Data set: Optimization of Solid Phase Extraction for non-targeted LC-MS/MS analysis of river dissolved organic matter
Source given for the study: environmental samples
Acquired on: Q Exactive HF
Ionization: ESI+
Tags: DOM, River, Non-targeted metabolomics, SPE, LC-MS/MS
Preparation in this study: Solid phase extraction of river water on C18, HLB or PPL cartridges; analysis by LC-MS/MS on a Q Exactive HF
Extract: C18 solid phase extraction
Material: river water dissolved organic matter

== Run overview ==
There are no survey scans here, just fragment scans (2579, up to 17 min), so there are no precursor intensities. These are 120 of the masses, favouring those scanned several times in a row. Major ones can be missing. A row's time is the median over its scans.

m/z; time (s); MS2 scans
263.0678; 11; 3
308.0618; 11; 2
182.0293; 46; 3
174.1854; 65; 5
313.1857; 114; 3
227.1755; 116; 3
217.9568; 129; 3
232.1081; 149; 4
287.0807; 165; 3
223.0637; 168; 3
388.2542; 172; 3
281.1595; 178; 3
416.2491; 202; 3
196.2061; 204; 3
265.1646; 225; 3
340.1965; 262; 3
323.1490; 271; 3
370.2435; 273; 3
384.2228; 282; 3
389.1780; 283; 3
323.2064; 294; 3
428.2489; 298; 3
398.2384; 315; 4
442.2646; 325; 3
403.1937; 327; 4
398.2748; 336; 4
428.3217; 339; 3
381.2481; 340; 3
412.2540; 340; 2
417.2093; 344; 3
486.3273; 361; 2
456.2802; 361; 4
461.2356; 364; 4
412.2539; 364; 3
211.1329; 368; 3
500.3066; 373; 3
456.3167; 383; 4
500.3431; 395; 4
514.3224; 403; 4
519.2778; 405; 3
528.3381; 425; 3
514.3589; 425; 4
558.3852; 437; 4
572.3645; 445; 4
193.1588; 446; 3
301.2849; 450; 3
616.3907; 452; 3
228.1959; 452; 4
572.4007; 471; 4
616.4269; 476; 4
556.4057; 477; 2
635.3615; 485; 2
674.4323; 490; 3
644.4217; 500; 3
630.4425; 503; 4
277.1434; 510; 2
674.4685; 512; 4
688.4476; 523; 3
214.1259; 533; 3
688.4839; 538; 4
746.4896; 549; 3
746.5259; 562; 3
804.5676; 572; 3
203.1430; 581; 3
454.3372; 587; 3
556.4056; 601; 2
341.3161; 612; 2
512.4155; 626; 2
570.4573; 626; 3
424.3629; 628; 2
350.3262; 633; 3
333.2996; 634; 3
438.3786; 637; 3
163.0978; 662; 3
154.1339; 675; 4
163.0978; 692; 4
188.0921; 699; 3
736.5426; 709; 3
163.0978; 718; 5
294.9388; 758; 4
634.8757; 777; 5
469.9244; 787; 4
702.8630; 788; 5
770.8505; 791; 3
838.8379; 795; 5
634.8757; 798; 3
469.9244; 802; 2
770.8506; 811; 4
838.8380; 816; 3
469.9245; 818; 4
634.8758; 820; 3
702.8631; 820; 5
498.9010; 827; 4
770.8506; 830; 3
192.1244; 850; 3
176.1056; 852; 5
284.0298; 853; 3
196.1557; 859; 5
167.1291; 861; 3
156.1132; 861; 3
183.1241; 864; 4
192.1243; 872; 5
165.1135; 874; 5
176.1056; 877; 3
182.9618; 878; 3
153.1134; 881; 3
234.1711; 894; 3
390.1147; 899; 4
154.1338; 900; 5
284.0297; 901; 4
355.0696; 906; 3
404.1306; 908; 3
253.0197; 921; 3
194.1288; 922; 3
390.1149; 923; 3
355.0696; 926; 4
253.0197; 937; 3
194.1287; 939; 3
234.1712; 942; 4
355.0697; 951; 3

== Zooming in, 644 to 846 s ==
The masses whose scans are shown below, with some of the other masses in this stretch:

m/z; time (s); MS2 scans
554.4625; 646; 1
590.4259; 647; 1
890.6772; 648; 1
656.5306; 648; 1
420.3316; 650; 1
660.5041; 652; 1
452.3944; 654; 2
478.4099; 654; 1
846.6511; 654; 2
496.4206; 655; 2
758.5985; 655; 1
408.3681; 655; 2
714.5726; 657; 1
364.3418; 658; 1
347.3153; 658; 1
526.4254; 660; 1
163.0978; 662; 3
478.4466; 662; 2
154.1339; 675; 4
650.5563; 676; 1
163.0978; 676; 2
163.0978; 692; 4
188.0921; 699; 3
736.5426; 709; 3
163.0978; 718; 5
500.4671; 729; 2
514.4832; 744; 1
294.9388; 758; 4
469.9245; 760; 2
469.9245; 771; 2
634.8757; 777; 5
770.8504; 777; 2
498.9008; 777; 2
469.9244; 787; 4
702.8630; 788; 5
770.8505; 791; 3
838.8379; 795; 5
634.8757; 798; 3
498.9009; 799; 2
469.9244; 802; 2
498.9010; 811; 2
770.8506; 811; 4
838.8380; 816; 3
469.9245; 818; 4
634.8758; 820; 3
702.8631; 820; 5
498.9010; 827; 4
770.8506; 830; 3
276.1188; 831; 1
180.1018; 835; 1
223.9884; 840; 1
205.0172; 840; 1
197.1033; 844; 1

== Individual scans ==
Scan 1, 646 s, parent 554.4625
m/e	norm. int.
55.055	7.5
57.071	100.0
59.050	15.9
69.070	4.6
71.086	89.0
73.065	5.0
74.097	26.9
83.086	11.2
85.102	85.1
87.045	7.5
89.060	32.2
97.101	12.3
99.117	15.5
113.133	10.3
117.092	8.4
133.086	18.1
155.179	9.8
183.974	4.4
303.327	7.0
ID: Composition C29H64NO8+; not identified further. Likely class: Organooxygen compounds.

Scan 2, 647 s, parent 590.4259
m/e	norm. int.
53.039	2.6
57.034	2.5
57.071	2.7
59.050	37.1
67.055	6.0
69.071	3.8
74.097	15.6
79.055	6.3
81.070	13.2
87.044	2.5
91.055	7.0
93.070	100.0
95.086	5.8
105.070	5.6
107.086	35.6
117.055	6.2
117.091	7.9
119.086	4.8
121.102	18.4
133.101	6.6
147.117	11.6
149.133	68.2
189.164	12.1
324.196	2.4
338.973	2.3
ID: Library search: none. No formula scored well. Low-mass fragments fit 149.133 C11H17+, 121.102 C9H13+, 107.086 C8H11+, 93.070 C7H9+, 81.070 C6H9+.

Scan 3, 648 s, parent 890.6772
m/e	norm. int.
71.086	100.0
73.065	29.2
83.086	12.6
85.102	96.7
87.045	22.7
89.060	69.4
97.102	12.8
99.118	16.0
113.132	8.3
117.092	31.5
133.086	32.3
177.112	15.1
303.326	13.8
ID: Ion C45H96NO15+, likely [M+NH4]+ of C45H92O15; structure open. Likely class: Organooxygen compounds.
Chance of each structure for C45H92O15 [M+NH4]+:
- CCCCCCCCCCCCOCC(C)OCC(C)OCC(C)OCC(C)OCC(C)OCCOCCOCCOCCOCCOCCOCCOCCOCCO (in silico), p=9%
- CCCCCCCCCCCCOCC(C)OCC(C)OCC(C)OCCOCCOCCOCCOCCOCCOCCOCCOCCOCCOCCOCC (in silico), p=4%
- other, p=87%

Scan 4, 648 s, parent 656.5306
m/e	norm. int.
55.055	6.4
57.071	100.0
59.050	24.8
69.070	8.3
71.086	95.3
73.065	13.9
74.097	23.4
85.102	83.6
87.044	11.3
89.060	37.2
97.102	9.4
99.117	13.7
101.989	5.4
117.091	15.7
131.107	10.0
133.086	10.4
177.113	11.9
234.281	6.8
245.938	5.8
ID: Fragments: 85.102 C6H13+, 71.086 C5H11+, 59.050 C3H7O+, 57.071 C4H9+. Composition C34H74NO10+; not identified further. Likely class: Organooxygen compounds.

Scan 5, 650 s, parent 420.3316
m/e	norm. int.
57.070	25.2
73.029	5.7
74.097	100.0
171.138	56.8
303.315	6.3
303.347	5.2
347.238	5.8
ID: Composition C22H46NO6+; not identified further.

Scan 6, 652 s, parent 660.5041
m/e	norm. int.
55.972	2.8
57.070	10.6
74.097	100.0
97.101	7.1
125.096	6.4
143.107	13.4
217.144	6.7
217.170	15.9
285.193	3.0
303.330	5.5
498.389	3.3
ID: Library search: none. No formula scored well. Low-mass fragments fit 143.107 C8H15O2+, 125.096 C8H13O+, 97.101 C7H13+, 57.070 C4H9+.

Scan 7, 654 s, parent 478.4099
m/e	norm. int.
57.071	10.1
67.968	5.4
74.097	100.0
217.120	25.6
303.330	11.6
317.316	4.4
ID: Composition C26H56NO6+; not identified further. Another ion of the same compound would help confirm this.

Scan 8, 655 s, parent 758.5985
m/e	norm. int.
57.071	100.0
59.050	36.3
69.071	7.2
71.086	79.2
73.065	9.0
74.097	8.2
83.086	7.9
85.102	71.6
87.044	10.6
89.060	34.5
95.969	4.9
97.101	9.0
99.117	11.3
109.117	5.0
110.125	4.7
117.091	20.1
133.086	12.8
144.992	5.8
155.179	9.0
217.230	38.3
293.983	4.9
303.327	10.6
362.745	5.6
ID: Ion C39H84NO12+, likely [M+NH4]+ of C39H80O12; structure open. Likely class: Organooxygen compounds.
Chance of each structure for C39H80O12 [M+NH4]+:
- CCCCCCCCCCCCOCC(C)OCC(C)OCC(C)OCC(C)OCC(C)OCCOCCOCCOCCOCCOCCO, p=49%
- other, p=51%

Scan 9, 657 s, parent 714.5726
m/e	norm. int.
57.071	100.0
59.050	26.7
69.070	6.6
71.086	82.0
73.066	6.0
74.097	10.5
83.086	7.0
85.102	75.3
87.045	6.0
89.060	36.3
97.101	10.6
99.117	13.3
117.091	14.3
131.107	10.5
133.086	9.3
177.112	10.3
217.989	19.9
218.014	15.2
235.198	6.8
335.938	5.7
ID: Ion C37H80NO11+, likely [M+NH4]+ of C37H76O11; structure open.

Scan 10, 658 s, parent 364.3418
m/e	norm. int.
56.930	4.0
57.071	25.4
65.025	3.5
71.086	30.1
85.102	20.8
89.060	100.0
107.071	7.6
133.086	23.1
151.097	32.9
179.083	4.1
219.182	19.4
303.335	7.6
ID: Tentatively 2-[2-(2-tetradecoxyethoxy)ethoxy]ethanol, CCCCCCCCCCCCCCOCCOCCOCCO or a related isomer (C20H42O4, [M+NH4]+). Likely class: Organooxygen compounds.

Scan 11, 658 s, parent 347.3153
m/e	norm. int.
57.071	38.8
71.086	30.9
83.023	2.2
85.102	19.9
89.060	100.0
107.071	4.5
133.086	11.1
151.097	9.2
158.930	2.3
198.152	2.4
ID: Comes out with scan 10, and together they fit one molecule, C20H42O4, as [M+NH4]+ there and [M+H]+ here. Fragment formulas: 71.086 C5H11+, 57.071 C4H9+. Likely 2-[2-(2-tetradecoxyethoxy)ethoxy]ethanol, CCCCCCCCCCCCCCOCCOCCOCCO or a close isomer (C20H42O4, [M+H]+). Likely class: Organooxygen compounds.

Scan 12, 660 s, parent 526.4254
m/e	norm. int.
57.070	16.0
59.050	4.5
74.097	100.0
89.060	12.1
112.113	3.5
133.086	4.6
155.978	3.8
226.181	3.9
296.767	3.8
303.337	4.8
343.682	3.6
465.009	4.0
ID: Composition C34H56NO3+; not identified further.

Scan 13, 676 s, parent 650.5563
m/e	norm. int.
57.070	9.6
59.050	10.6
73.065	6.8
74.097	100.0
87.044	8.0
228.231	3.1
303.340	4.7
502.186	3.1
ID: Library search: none. No formula scored well. Low-mass fragments fit 87.044 C4H7O2+, 73.065 C4H9O+.

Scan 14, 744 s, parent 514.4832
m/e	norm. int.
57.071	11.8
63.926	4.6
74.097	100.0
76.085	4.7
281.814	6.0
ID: Peaks explained: 74.097 C4H12N+, 57.071 C4H9+. Ion formula probably C31H64NO4+. Likely class: Glycerolipids.

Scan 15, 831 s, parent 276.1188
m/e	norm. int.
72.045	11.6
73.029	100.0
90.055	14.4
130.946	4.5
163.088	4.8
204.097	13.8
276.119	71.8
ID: Composition C10H18N3O6+; not identified further.

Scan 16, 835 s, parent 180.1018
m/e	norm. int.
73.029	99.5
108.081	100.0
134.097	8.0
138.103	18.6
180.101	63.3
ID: Composition C10H14NO2+; not identified further.
Chance of each structure for C10H13NO2 [M+H]+:
- 3-hydroxy-N-(4-methylphenyl)propanamide, Cc1ccc(NC(=O)CCO)cc1, p=10%
- 5-(3-hydroxypropionyl)-2,3-dihydro-1H-pyrrolizine, O=C(CCO)c1ccc2n1CCC2, p=3%
- other, p=87%

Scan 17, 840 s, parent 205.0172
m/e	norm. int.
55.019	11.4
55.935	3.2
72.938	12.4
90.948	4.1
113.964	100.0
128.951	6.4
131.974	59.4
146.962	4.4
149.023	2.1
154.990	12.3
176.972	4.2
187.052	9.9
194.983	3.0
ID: Likely inorganic or metal-containing ion.

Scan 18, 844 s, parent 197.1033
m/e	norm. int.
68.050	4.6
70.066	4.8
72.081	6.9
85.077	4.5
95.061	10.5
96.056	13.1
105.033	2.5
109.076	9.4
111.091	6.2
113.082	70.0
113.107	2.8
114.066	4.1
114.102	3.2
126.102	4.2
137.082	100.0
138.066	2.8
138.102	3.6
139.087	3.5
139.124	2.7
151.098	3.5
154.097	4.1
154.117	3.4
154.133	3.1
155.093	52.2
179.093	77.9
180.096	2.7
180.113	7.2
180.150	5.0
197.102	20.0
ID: Assigned ions: 179.093 C8H11N4O+, 137.082 C6H9N4+, 113.082 C4H9N4+. Ion C8H13N4O2+, likely [M+H]+ of C8H12N4O2; structure open.

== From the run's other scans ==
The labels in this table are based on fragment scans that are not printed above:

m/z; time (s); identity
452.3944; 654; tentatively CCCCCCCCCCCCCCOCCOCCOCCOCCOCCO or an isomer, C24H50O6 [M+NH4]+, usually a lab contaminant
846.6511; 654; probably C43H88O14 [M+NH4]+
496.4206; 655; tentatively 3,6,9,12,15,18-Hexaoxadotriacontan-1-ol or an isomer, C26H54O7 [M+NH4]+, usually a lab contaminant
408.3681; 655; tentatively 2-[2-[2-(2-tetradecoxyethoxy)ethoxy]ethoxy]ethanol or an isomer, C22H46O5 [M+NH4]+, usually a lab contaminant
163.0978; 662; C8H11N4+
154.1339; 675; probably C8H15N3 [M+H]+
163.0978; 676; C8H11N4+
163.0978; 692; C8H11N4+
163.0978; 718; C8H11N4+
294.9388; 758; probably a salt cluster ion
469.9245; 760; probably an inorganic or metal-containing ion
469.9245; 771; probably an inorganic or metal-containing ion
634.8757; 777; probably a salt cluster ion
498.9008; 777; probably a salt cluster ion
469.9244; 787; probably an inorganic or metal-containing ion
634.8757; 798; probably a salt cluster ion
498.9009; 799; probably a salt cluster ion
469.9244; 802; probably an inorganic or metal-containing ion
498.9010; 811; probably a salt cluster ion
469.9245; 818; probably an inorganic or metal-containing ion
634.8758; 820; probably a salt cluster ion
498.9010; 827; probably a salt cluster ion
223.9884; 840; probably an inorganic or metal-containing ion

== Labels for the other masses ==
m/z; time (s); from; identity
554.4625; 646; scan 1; C29H64NO8+
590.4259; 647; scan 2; not assigned
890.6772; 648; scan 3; probably C45H92O15 [M+NH4]+
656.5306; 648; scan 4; C34H74NO10+
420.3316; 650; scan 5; C22H46NO6+
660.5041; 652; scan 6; not assigned
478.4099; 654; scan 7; probably C26H56NO6+
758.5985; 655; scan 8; probably C39H80O12 [M+NH4]+
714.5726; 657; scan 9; probably C37H76O11 [M+NH4]+
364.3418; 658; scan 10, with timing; probably [M+NH4]+ of the molecule that gives 347.3153 (likely 2-[2-(2-tetradecoxyethoxy)ethoxy]ethanol or an isomer), usually a lab contaminant
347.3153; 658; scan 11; likely 2-[2-(2-tetradecoxyethoxy)ethoxy]ethanol or an isomer, C20H42O4 [M+H]+, usually a lab contaminant
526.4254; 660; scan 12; C34H56NO3+
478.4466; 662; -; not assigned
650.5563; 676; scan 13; not assigned
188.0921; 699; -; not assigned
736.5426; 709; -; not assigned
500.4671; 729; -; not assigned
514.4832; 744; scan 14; tentatively C31H64NO4+
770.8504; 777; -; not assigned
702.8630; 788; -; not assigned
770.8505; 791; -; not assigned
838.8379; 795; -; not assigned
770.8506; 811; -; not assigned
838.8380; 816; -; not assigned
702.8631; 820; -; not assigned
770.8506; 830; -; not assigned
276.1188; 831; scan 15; C10H18N3O6+
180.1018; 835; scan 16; C10H14NO2+
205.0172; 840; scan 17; probably an inorganic or metal-containing ion
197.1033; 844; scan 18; probably C8H12N4O2 [M+H]+

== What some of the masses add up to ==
- At 658 s, 2 masses probably come from one molecule, likely 2-[2-(2-tetradecoxyethoxy)ethoxy]ethanol or an isomer (C20H42O4), usually a lab contaminant: 347.3153 [M+H]+ and 364.3418 [M+NH4]+.